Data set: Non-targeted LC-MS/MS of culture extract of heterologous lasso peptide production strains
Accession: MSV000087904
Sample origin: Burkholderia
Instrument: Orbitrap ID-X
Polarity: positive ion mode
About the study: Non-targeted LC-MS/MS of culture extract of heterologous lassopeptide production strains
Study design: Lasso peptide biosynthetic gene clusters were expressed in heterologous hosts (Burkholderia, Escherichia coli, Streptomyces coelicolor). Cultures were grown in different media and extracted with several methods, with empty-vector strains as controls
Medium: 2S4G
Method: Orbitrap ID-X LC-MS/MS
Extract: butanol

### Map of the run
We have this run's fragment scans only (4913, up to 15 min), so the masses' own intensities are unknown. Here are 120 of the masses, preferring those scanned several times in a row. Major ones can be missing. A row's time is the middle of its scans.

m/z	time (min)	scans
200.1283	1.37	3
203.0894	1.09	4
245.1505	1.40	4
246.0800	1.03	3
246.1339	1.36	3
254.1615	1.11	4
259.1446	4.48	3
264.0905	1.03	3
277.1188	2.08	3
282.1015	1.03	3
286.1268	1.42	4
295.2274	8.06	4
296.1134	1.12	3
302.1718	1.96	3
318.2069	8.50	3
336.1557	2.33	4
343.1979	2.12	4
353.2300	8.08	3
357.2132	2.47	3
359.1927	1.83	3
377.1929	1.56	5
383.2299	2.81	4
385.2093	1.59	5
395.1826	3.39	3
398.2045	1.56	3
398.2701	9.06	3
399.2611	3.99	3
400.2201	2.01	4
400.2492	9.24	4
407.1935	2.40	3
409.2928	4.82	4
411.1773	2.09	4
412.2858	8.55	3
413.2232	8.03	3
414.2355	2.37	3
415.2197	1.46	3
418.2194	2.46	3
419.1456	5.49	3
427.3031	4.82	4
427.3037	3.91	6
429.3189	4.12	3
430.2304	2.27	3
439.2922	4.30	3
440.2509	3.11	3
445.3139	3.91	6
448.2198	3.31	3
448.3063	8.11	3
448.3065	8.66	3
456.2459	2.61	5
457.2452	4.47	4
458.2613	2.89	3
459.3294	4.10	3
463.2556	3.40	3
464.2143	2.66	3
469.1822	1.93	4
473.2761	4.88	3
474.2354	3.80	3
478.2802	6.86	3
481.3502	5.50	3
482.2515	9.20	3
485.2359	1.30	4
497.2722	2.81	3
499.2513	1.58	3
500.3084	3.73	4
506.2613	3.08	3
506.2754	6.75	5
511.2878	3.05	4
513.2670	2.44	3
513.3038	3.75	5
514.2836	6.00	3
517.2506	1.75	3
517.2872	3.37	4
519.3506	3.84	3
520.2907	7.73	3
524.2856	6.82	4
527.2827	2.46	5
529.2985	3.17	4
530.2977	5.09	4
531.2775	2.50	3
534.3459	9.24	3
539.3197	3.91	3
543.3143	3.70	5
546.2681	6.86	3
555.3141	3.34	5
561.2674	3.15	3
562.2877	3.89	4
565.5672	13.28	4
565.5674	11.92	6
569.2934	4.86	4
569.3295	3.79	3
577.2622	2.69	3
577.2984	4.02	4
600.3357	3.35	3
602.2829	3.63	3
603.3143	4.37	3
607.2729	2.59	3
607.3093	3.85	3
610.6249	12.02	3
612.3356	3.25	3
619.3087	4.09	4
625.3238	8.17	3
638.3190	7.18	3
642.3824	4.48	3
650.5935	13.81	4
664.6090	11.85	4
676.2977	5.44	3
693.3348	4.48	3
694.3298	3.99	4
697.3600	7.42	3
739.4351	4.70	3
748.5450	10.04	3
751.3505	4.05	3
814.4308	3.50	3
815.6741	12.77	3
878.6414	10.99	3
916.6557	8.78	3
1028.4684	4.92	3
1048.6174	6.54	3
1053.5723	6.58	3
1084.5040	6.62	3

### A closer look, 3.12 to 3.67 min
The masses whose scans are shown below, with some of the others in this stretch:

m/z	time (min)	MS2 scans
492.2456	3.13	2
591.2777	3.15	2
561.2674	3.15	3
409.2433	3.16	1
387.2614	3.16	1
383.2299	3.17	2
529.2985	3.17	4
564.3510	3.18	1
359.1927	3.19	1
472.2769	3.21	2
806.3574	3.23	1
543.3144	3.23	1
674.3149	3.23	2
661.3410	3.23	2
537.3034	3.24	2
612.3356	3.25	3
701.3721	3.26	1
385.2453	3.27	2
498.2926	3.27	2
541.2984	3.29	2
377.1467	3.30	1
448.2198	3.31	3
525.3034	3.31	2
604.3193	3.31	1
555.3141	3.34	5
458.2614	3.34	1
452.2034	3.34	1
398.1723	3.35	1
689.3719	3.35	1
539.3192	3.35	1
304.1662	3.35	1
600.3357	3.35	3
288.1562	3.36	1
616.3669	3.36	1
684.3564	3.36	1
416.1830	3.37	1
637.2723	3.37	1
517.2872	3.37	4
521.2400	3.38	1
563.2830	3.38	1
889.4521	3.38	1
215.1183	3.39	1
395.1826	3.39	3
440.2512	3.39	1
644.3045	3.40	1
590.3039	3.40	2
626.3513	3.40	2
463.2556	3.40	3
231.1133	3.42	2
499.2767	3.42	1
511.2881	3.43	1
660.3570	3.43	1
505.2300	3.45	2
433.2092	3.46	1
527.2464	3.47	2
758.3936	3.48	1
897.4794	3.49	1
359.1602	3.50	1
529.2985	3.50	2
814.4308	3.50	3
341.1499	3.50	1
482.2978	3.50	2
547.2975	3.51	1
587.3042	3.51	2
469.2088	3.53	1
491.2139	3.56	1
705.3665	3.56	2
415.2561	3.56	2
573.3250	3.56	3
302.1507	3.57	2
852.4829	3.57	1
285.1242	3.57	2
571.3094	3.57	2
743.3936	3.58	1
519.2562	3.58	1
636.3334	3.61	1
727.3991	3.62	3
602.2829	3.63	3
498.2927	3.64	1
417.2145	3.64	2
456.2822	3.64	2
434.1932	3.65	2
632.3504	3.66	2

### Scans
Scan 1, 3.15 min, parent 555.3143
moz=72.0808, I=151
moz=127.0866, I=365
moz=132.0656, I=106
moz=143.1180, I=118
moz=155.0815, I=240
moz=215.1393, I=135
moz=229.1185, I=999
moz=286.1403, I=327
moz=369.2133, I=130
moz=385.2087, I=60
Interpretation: Ion C25H43N6O8+, likely [M+H]+ of C25H42N6O8; structure open. Estimated probability 0.95.
Peaks:
  72.0808: C4H10N+
  127.0866: C6H11N2O+
  132.0656: C5H10NO3+
  143.1180: C7H15N2O+
  155.0815: C7H11N2O2+
  215.1393: C10H19N2O3+
  229.1185: C10H17N2O4+
  286.1403: C12H20N3O5+
  369.2133: C17H29N4O5+
  385.2087: C17H29N4O6+

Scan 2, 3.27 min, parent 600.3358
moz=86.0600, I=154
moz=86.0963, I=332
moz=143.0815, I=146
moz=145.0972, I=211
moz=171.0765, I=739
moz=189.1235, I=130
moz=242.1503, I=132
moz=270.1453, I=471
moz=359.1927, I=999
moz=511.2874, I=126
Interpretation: Ion C26H46N7O9+, likely [M+H]+ of C26H45N7O9; structure open. Estimated probability 0.93.
Peaks:
  86.0600: C4H8NO+
  86.0963: C5H12N+
  143.0815: C6H11N2O2+
  145.0972: C6H13N2O2+
  171.0765: C7H11N2O3+
  189.1235: C8H17N2O3+
  242.1503: C11H20N3O3+
  359.1927: C15H27N4O6+
  511.2874: C23H39N6O7+ (loss of C3H7NO2)

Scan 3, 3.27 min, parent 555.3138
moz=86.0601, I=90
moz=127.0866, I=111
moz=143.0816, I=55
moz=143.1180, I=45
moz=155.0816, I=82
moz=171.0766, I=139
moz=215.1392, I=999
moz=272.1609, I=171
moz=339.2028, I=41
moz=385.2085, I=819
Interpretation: Ion C25H43N6O8+, likely [M+H]+ of C25H42N6O8; structure open. Estimated probability 0.98.
Peaks:
  86.0601: C4H8NO+
  127.0866: C6H11N2O+
  143.0816: C6H11N2O2+
  143.1180: C7H15N2O+
  155.0816: C7H11N2O2+
  171.0766: C7H11N2O3+
  215.1392: C10H19N2O3+
  272.1609: C12H22N3O4+
  385.2085: C17H29N4O6+

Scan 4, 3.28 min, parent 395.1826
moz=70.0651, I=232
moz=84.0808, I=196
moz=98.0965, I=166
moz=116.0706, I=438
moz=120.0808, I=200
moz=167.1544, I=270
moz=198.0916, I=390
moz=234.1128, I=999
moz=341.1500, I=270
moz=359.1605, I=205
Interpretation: Ion C19H27N2O7+, likely [M+H]+ of C19H26N2O7; structure open. Estimated probability 0.94.
Peaks:
  70.0651: C4H8N+
  84.0808: C5H10N+
  98.0965: C6H12N+
  116.0706: C5H10NO2+
  120.0808: C8H10N+
  167.1544: C10H19N2+
  198.0916: C13H12NO+
  234.1128: C13H16NO3+
  341.1500: C19H21N2O4+ (loss of 3 H2O)
  359.1605: C19H23N2O5+ (loss of 2 H2O)

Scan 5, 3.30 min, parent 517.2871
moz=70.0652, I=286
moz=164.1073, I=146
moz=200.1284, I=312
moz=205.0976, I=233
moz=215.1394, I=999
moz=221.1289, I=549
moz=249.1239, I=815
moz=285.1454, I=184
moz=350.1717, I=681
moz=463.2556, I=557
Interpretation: Precursor loses 3 H2O to 463.2556. Fragments with one fitting formula: 164.1073 C10H14NO+, 70.0652 C4H8N+. Tentative formulas, best first: C23H41N4O9+ 0.14. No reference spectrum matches.

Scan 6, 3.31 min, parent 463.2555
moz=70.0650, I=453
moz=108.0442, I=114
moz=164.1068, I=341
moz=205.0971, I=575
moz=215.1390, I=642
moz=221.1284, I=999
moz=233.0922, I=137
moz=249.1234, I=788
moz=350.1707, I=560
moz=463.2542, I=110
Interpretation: Ion C23H35N4O6+, likely [M+H]+ of C23H34N4O6; structure open. Estimated probability 0.82.
Peaks:
  70.0650: C4H8N+
  108.0442: C6H6NO+
  164.1068: C10H14NO+
  205.0971: C11H13N2O2+
  215.1390: C10H19N2O3+
  221.1284: C12H17N2O2+
  233.0922: C12H13N2O3+
  249.1234: C13H17N2O3+
  350.1707: C17H24N3O5+
  463.2542: C23H35N4O6+ (precursor)

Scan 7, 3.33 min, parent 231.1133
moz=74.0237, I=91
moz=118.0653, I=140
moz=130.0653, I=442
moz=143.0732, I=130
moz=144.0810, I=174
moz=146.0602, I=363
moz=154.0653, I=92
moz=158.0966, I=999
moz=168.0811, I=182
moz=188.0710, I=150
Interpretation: [M+H]+, C13H14N2O2, CC1NC(C(=O)O)Cc2c1[nH]c1ccccc21, Tetrahydroharman-3-carboxylic acid [level 2].
Peaks:
  74.0237: C2H4NO2+
  118.0653: C8H8N+
  130.0653: C9H8N+ indolylmethyl (quinolinium)
  143.0732: C10H9N+•
  144.0810: C10H10N+ (loss of C3H5NO2)
  146.0602: C9H8NO+ (loss of C4H7NO)
  154.0653: C11H8N+ (loss of C2H7NO2)
  158.0966: C11H12N+ (loss of C2H3NO2)
  168.0811: C12H10N+ (loss of CH5NO2)
  188.0710: C11H10NO2+ (loss of C2H5N)

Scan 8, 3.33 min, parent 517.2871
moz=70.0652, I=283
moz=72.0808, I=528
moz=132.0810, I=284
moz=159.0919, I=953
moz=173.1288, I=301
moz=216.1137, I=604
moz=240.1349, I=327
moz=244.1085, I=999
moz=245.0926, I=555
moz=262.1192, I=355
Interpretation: Fragments with one fitting formula: 173.1288 C8H17N2O2+, 159.0919 C10H11N2+, 132.0810 C9H10N+, 72.0808 C4H10N+, 70.0652 C4H8N+. No confident formula. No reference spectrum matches.

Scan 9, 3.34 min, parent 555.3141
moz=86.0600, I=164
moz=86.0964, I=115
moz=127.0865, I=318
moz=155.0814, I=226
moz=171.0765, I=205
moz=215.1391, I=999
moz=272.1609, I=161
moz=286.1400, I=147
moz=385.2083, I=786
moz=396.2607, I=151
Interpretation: Ion C25H43N6O8+, likely [M+H]+ of C25H42N6O8; structure open. Estimated probability 0.94.
Peaks:
  86.0600: C4H8NO+
  86.0964: C5H12N+
  127.0865: C6H11N2O+
  155.0814: C7H11N2O2+
  171.0765: C7H11N2O3+
  215.1391: C10H19N2O3+
  272.1609: C12H22N3O4+
  286.1400: C12H20N3O5+
  385.2083: C17H29N4O6+

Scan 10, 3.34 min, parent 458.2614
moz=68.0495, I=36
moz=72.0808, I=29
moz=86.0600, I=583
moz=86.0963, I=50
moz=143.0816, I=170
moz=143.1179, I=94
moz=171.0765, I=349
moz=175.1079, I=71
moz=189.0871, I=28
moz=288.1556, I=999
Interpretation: Ion C20H36N5O7+, likely [M+H]+ of C20H35N5O7; structure open. Estimated probability 1.00.
Peaks:
  86.0600: C4H8NO+
  86.0963: C5H12N+
  143.0816: C6H11N2O2+
  143.1179: C7H15N2O+
  171.0765: C7H11N2O3+
  175.1079: C7H15N2O3+
  288.1556: C12H22N3O5+

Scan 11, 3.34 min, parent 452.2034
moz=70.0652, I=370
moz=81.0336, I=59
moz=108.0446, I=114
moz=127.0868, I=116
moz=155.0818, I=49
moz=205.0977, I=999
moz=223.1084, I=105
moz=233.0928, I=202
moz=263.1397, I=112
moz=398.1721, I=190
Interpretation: Tentative composition C21H30N3O8+. Estimated probability 0.58.
Peaks:
  70.0652: C4H8N+
  81.0336: C5H5O+
  108.0446: C6H6NO+
  127.0868: C6H11N2O+
  155.0818: C7H11N2O2+
  205.0977: C11H13N2O2+
  223.1084: C11H15N2O3+
  233.0928: C12H13N2O3+
  263.1397: C14H19N2O3+
  398.1721: C21H24N3O5+ (loss of 3 H2O)

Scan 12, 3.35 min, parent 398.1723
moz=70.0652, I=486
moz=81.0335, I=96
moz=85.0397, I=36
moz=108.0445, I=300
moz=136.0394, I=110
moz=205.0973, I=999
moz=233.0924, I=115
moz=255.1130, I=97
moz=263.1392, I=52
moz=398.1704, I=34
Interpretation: Tentative composition C21H24N3O5+. This ion alone may not settle the call. Estimated probability 0.79.
Peaks:
  70.0652: C4H8N+
  81.0335: C5H5O+
  108.0445: C6H6NO+
  136.0394: C7H6NO2+
  205.0973: C11H13N2O2+
  233.0924: C12H13N2O3+
  255.1130: C15H15N2O2+
  263.1392: C14H19N2O3+
  398.1704: C21H24N3O5+ (precursor)

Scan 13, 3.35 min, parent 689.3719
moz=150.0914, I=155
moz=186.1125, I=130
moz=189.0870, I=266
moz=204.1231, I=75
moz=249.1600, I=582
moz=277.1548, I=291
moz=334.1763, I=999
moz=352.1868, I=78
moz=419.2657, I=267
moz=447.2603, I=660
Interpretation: Fragments with one fitting formula: 150.0914 C9H12NO+. No confident formula. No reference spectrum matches.

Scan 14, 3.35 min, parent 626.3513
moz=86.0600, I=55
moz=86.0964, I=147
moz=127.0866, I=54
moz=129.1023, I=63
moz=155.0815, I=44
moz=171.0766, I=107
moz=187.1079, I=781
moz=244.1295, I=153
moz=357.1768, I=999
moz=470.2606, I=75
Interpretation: Ion C28H48N7O9+, likely [M+H]+ of C28H47N7O9; structure open. This scan alone may not settle the call. Estimated probability 0.79.
Peaks:
  86.0600: C4H8NO+
  86.0964: C5H12N+
  127.0866: C6H11N2O+
  129.1023: C6H13N2O+
  155.0815: C7H11N2O2+
  171.0766: C7H11N2O3+
  187.1079: C8H15N2O3+
  244.1295: C10H18N3O4+
  357.1768: C15H25N4O6+
  470.2606: C21H36N5O7+

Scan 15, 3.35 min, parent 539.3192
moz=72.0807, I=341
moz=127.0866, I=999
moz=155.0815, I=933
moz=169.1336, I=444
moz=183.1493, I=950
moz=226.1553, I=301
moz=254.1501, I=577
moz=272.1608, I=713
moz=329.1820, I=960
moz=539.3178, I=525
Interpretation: Ion C25H43N6O7+, likely [M+H]+ of C25H42N6O7; structure open. Estimated probability 0.99. Likely class: Polypeptides.
Peaks:
  72.0807: C4H10N+
  127.0866: C6H11N2O+
  155.0815: C7H11N2O2+
  169.1336: C9H17N2O+
  183.1493: C10H19N2O+
  226.1553: C11H20N3O2+
  254.1501: C12H20N3O3+
  272.1608: C12H22N3O4+
  329.1820: C14H25N4O5+
  539.3178: C25H43N6O7+ (precursor)

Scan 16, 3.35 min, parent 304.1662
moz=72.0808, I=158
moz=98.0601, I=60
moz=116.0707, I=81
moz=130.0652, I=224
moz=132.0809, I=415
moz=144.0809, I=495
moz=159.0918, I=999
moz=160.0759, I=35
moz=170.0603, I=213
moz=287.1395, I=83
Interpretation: Likely tryptophylvaline, CC(C)C(NC(=O)C(N)Cc1c[nH]c2ccccc12)C(=O)O or a close isomer (C16H21N3O3, [M+H]+). Estimated probability 0.75. Likely class: Carboxylic acids and derivatives.
Peaks:
  72.0808: C4H10N+
  98.0601: C5H8NO+
  116.0707: C5H10NO2+
  130.0652: C9H8N+
  132.0809: C9H10N+
  144.0809: C10H10N+
  159.0918: C10H11N2+
  170.0603: C11H8NO+
  287.1395: C16H19N2O3+ (loss of NH3)

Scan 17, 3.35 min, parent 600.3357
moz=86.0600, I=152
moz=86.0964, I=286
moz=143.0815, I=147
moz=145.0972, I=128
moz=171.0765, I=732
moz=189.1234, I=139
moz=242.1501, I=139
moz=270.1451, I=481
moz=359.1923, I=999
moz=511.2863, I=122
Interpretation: Ion C26H46N7O9+, likely [M+H]+ of C26H45N7O9; structure open. Estimated probability 0.93.
Peaks:
  86.0600: C4H8NO+
  86.0964: C5H12N+
  143.0815: C6H11N2O2+
  145.0972: C6H13N2O2+
  171.0765: C7H11N2O3+
  189.1234: C8H17N2O3+
  242.1501: C11H20N3O3+
  270.1451: C12H20N3O4+
  359.1923: C15H27N4O6+
  511.2863: C23H39N6O7+ (loss of C3H7NO2)

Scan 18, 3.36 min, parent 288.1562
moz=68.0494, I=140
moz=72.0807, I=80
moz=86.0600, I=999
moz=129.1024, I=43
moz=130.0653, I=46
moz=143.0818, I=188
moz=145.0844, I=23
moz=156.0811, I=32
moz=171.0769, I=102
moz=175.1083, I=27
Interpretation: Ion C12H22N3O5+, likely [M+H]+ of C12H21N3O5; structure open. Estimated probability 0.99.
Peaks:
  68.0494: C4H6N+
  72.0807: C4H10N+
  86.0600: C4H8NO+
  129.1024: C6H13N2O+
  130.0653: C9H8N+
  143.0818: C6H11N2O2+
  171.0769: C7H11N2O3+
Possible structures for C12H21N3O5 [M+H]+ (probability):
  CC(C)C(NC(=O)CNC(=O)C1CC(O)CN1)C(=O)O (in silico) (0.20)
  not listed (0.80)

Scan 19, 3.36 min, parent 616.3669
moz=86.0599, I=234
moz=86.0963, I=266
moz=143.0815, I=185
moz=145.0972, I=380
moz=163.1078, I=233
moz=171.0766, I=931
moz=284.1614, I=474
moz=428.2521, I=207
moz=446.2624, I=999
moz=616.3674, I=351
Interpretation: Ion C27H50N7O9+, likely [M+H]+ of C27H49N7O9; structure open. Estimated probability 0.94.
Peaks:
  86.0599: C4H8NO+
  86.0963: C5H12N+
  143.0815: C6H11N2O2+
  145.0972: C6H13N2O2+
  163.1078: C6H15N2O3+
  171.0766: C7H11N2O3+
  616.3674: C27H50N7O9+ (precursor)

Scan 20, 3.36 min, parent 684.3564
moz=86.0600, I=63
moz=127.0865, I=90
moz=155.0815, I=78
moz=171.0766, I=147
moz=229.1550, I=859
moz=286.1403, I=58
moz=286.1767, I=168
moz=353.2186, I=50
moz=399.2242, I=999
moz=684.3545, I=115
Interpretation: Tentative composition C30H50N7O11+. This scan alone may not settle the call. Estimated probability 0.68.
Peaks:
  86.0600: C4H8NO+
  127.0865: C6H11N2O+
  155.0815: C7H11N2O2+
  171.0766: C7H11N2O3+
  229.1550: C11H21N2O3+
  353.2186: C17H29N4O4+
  684.3545: C30H50N7O11+ (precursor)

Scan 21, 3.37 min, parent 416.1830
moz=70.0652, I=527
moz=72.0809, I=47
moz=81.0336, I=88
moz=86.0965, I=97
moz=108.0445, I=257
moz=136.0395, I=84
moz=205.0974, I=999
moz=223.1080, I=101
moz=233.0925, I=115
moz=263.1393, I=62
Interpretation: Ion C21H26N3O6+, likely [M+H]+ of C21H25N3O6; structure open. Estimated probability 0.95.
Peaks:
  70.0652: C4H8N+
  72.0809: C4H10N+
  81.0336: C5H5O+
  86.0965: C5H12N+
  108.0445: C6H6NO+
  136.0395: C7H6NO2+
  205.0974: C11H13N2O2+
  223.1080: C11H15N2O3+
  233.0925: C12H13N2O3+
  263.1393: C14H19N2O3+

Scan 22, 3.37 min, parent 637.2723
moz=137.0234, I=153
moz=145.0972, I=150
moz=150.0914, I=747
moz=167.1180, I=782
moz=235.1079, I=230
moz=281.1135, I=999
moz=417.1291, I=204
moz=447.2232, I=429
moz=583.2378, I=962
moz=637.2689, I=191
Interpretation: Fragments with one fitting formula: 167.1180 C9H15N2O+, 150.0914 C9H12NO+, 145.0972 C6H13N2O2+. Tentative formulas, best first: C29H41N4O12+ 0.38. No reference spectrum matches.

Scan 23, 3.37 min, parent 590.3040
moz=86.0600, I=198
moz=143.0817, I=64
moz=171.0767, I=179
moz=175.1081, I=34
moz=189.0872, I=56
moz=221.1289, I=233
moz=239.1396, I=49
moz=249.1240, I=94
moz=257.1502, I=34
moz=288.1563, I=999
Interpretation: Fragments with one fitting formula: 171.0767 C7H11N2O3+, 143.0817 C6H11N2O2+, 86.0600 C4H8NO+. Tentative formulas, best first: C25H44N5O11+ 0.16. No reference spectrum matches.

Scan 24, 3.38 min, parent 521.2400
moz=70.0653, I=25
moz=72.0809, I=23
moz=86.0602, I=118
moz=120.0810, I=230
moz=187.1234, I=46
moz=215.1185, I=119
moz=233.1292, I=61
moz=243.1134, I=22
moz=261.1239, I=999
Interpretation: Ion formula C28H33N4O6+; adduct and structure open. Estimated probability 1.00. Likely class: Carboxylic acids and derivatives.
Peaks:
  86.0602: C4H8NO+
  120.0810: C8H10N+
  187.1234: C12H15N2+
  215.1185: C13H15N2O+
  233.1292: C13H17N2O2+
  261.1239: C14H17N2O3+

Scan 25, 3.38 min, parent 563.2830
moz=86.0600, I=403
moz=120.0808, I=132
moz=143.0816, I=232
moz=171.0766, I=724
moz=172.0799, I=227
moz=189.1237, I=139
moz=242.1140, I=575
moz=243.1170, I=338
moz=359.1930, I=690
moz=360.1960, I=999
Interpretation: Ion C26H39N6O8+, likely [M+H]+ of C26H38N6O8; structure open. Estimated probability 0.96.
Peaks:
  86.0600: C4H8NO+
  120.0808: C8H10N+
  143.0816: C6H11N2O2+
  171.0766: C7H11N2O3+
  189.1237: C8H17N2O3+
  242.1140: C10H16N3O4+
  243.1170: C19H15+
  359.1930: C15H27N4O6+
Possible structures for C26H38N6O8 [M+H]+ (probability):
  CC(NC(=O)CNC(=O)C1CC(O)CN1C(=O)C(Cc1ccccc1)NC(=O)CN)C(=O)NC(C(=O)O)C(C)C (in silico) (0.13)
  not listed (0.87)

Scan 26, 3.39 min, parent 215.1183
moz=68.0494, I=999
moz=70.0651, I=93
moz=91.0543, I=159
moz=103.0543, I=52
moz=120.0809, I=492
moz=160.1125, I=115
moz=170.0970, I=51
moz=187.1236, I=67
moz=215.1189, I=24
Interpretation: Tentative composition C13H15N2O+. Estimated probability 0.86.
Peaks:
  68.0494: C4H6N+
  70.0651: C4H8N+
  91.0543: C7H7+
  103.0543: C8H7+
  120.0809: C8H10N+ (loss of C5H5NO)
  160.1125: C11H14N+ (loss of C2HNO)
  170.0970: C12H12N+ (loss of CH3NO)
  187.1236: C12H15N2+ (loss of CO)
  215.1189: C13H15N2O+ (precursor)

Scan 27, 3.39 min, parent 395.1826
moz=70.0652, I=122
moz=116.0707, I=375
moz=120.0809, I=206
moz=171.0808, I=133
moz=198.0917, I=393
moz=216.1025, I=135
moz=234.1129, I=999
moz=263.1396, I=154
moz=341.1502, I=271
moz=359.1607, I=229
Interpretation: Ion C19H27N2O7+, likely [M+H]+ of C19H26N2O7; structure open. Estimated probability 0.96.
Peaks:
  70.0652: C4H8N+
  116.0707: C5H10NO2+
  120.0809: C8H10N+
  171.0808: C12H11O+
  198.0917: C13H12NO+
  216.1025: C13H14NO2+
  234.1129: C13H16NO3+
  263.1396: C14H19N2O3+
  341.1502: C19H21N2O4+ (loss of 3 H2O)
  359.1607: C19H23N2O5+ (loss of 2 H2O)

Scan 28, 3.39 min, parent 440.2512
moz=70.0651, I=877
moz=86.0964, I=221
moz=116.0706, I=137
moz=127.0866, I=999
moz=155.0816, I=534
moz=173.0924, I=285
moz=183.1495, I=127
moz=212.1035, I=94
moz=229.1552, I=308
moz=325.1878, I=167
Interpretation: [M+H]+ of C20H33N5O6; a weak lead is CC(C)CC(NC(=O)C1CCCN1C(=O)CN)C(=O)NCC(=O)N1CCCC1C(=O)O or something close to it. Estimated probability 0.52. Likely class: Polypeptides.
Peaks:
  70.0651: C4H8N+
  86.0964: C5H12N+
  116.0706: C5H10NO2+
  127.0866: C6H11N2O+
  155.0816: C7H11N2O2+
  173.0924: C7H13N2O3+
  183.1495: C10H19N2O+
  212.1035: C9H14N3O3+
  229.1552: C11H21N2O3+
  325.1878: C15H25N4O4+
Possible structures for C20H33N5O6 [M+H]+ (probability):
  CC(C)CC(NC(=O)C1CCCN1C(=O)CN)C(=O)NCC(=O)N1CCCC1C(=O)O (0.33)
  CCC(C)C(NC(=O)C1CCCN1C(=O)CN)C(=O)NCC(=O)N1CCCC1C(=O)O (0.14)
  not listed (0.53)

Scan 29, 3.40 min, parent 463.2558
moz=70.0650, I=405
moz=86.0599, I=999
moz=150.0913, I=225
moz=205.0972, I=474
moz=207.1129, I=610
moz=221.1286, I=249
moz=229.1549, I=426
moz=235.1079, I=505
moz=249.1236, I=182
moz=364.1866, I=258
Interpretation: Ion formula C23H35N4O6+; adduct and structure open. Estimated probability 0.94.
Peaks:
  70.0650: C4H8N+
  86.0599: C4H8NO+
  150.0913: C9H12NO+
  205.0972: C11H13N2O2+
  207.1129: C11H15N2O2+
  221.1286: C12H17N2O2+
  229.1549: C11H21N2O3+
  235.1079: C12H15N2O3+
  249.1236: C13H17N2O3+
  364.1866: C18H26N3O5+ (loss of C5H9NO)

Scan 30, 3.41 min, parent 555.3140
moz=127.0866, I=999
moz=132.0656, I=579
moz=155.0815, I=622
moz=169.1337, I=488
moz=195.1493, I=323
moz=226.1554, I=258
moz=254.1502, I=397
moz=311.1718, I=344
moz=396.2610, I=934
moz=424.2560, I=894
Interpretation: Ion C25H43N6O8+, likely [M+H]+ of C25H42N6O8; structure open. Estimated probability 0.98. Likely class: Polypeptides.
Peaks:
  127.0866: C6H11N2O+
  132.0656: C5H10NO3+
  155.0815: C7H11N2O2+
  169.1337: C9H17N2O+
  195.1493: C11H19N2O+
  226.1554: C11H20N3O2+
  254.1502: C12H20N3O3+
  311.1718: C14H23N4O4+
  424.2560: C20H34N5O5+

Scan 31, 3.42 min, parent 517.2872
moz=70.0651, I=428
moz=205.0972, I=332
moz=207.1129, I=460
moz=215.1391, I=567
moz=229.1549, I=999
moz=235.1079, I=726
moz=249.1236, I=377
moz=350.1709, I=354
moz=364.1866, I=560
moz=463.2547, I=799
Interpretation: Precursor loses 3 H2O to 463.2547. Fragments with one fitting formula: 70.0651 C4H8N+. No confident formula. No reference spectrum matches.

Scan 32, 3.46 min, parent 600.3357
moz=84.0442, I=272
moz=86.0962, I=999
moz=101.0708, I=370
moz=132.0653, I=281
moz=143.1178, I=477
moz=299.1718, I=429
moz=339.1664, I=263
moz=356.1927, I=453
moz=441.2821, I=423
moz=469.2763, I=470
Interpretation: Tentative composition C26H46N7O9+. Estimated probability 0.57.
Peaks:
  84.0442: C4H6NO+
  86.0962: C5H12N+
  101.0708: C4H9N2O+
  132.0653: C5H10NO3+
  143.1178: C7H15N2O+
  299.1718: C13H23N4O4+
  469.2763: C21H37N6O6+

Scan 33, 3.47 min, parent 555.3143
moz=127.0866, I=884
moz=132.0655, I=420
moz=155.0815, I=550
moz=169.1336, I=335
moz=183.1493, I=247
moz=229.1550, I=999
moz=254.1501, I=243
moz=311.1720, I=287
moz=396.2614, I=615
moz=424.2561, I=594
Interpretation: Ion C25H43N6O8+, likely [M+H]+ of C25H42N6O8; structure open. Estimated probability 0.96.
Peaks:
  127.0866: C6H11N2O+
  132.0655: C5H10NO3+
  155.0815: C7H11N2O2+
  169.1336: C9H17N2O+
  183.1493: C10H19N2O+
  229.1550: C11H21N2O3+
  254.1501: C12H20N3O3+
  311.1720: C14H23N4O4+
  396.2614: C19H34N5O4+
  424.2561: C20H34N5O5+

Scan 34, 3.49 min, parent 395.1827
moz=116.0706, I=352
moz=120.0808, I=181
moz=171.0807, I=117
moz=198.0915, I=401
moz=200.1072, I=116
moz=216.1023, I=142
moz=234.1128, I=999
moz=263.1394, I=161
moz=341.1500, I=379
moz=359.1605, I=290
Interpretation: Ion C19H27N2O7+, likely [M+H]+ of C19H26N2O7; structure open. Estimated probability 0.97.
Peaks:
  116.0706: C5H10NO2+
  120.0808: C8H10N+
  171.0807: C12H11O+
  198.0915: C13H12NO+
  200.1072: C13H14NO+
  216.1023: C13H14NO2+
  234.1128: C13H16NO3+
  263.1394: C14H19N2O3+
  341.1500: C19H21N2O4+ (loss of 3 H2O)
  359.1605: C19H23N2O5+ (loss of 2 H2O)

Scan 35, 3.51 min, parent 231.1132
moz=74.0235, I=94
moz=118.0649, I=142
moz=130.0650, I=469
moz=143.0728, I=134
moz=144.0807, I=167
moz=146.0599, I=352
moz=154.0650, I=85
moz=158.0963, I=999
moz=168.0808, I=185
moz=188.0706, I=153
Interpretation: C13H14N2O2, seen as [M+H]+. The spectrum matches Tetrahydroharman-3-carboxylic acid, CC1NC(C(=O)O)Cc2c1[nH]c1ccccc21 (MSI level 2).
Peaks:
  74.0235: C2H4NO2+
  118.0649: C8H8N+
  130.0650: C9H8N+ indolylmethyl (quinolinium)
  143.0728: C10H9N+•
  144.0807: C10H10N+ (loss of C3H5NO2)
  146.0599: C9H8NO+ (loss of C4H7NO)
  154.0650: C11H8N+ (loss of C2H7NO2)
  158.0963: C11H12N+ (loss of C2H3NO2)
  168.0808: C12H10N+ (loss of CH5NO2)
  188.0706: C11H10NO2+ (loss of C2H5N)

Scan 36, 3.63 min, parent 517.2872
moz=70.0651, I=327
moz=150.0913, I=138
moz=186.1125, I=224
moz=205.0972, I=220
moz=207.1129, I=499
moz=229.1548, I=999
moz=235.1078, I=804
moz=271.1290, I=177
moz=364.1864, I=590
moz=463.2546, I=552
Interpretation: Precursor loses 3 H2O to 463.2546. Fragments with one fitting formula: 150.0913 C9H12NO+, 70.0651 C4H8N+. No confident formula. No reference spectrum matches.

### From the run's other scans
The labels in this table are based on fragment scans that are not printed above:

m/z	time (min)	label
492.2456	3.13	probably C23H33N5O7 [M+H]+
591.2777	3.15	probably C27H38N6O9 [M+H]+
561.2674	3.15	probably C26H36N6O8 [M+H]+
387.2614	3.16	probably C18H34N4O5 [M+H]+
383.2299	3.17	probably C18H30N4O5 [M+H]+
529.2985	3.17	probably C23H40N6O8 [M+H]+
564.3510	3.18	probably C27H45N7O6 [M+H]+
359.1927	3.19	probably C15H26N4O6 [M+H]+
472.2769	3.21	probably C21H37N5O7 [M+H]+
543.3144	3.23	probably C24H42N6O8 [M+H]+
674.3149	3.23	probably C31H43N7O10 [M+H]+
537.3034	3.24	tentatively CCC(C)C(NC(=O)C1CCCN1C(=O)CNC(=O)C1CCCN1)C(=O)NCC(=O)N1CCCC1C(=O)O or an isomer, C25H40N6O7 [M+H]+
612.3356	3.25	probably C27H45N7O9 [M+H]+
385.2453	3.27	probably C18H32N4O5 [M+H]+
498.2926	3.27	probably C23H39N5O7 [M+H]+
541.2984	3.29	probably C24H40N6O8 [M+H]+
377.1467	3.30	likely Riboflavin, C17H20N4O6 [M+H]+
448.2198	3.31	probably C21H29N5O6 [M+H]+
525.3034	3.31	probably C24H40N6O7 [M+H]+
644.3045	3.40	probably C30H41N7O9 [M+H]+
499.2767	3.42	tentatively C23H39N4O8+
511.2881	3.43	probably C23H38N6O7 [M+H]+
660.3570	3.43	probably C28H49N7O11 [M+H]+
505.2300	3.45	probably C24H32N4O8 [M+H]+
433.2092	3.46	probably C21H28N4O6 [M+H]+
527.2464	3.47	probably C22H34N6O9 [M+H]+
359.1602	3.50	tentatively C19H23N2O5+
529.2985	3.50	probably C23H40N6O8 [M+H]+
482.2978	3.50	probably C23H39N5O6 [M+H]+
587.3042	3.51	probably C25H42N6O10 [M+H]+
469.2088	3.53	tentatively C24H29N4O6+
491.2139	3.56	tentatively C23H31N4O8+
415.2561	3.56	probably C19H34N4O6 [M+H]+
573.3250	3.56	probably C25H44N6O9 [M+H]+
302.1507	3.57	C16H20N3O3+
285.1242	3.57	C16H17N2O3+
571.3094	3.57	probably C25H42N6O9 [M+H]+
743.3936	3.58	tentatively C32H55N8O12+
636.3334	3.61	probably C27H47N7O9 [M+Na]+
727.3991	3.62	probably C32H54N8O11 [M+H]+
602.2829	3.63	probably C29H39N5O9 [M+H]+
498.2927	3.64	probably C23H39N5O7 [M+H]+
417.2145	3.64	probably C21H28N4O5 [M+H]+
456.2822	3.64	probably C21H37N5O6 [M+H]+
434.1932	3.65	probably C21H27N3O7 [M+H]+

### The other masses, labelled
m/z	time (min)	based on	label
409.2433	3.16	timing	probably [M+Na]+ of the molecule that gives 387.2614 (C18H34N4O5)
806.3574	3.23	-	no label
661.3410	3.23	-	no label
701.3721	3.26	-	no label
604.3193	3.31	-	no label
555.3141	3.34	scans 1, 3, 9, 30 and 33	probably C25H42N6O8 [M+H]+
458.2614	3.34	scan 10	probably C20H35N5O7 [M+H]+
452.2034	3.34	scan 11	tentatively C21H30N3O8+
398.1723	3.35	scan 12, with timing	probably [M+H-H2O]+ of the molecule that gives 416.1830 (C21H25N3O6)
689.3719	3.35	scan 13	no label
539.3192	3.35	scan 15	probably C25H42N6O7 [M+H]+
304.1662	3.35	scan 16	likely tryptophylvaline or an isomer, C16H21N3O3 [M+H]+
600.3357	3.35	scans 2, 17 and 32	probably C26H45N7O9 [M+H]+
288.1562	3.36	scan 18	probably C12H21N3O5 [M+H]+
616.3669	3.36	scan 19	probably C27H49N7O9 [M+H]+
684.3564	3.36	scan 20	tentatively C30H50N7O11+
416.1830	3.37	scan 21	probably C21H25N3O6 [M+H]+
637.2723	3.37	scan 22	no label
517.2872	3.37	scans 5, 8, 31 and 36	no label
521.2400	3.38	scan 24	C28H33N4O6+
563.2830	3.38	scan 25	probably C26H38N6O8 [M+H]+
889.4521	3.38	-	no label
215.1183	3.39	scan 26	tentatively C13H15N2O+
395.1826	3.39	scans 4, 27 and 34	probably C19H26N2O7 [M+H]+
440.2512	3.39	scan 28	tentatively CC(C)CC(NC(=O)C1CCCN1C(=O)CN)C(=O)NCC(=O)N1CCCC1C(=O)O or an isomer, C20H33N5O6 [M+H]+
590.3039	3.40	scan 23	no label
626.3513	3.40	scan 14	probably C28H47N7O9 [M+H]+
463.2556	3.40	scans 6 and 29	probably C23H34N4O6 [M+H]+
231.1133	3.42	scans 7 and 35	putatively Tetrahydroharman-3-carboxylic acid, C13H14N2O2 [M+H]+
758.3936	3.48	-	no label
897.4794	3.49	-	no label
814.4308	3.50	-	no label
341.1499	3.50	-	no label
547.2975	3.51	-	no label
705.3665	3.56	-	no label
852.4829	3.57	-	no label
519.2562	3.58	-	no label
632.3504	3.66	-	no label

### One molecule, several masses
- At 3.16 min, 2 masses probably come from one molecule, C18H34N4O5: 387.2614 [M+H]+ and 409.2433 [M+Na]+.
- At 3.37 min, 2 masses probably come from one molecule, C21H25N3O6: 416.1830 [M+H]+ and 398.1723 [M+H-H2O]+.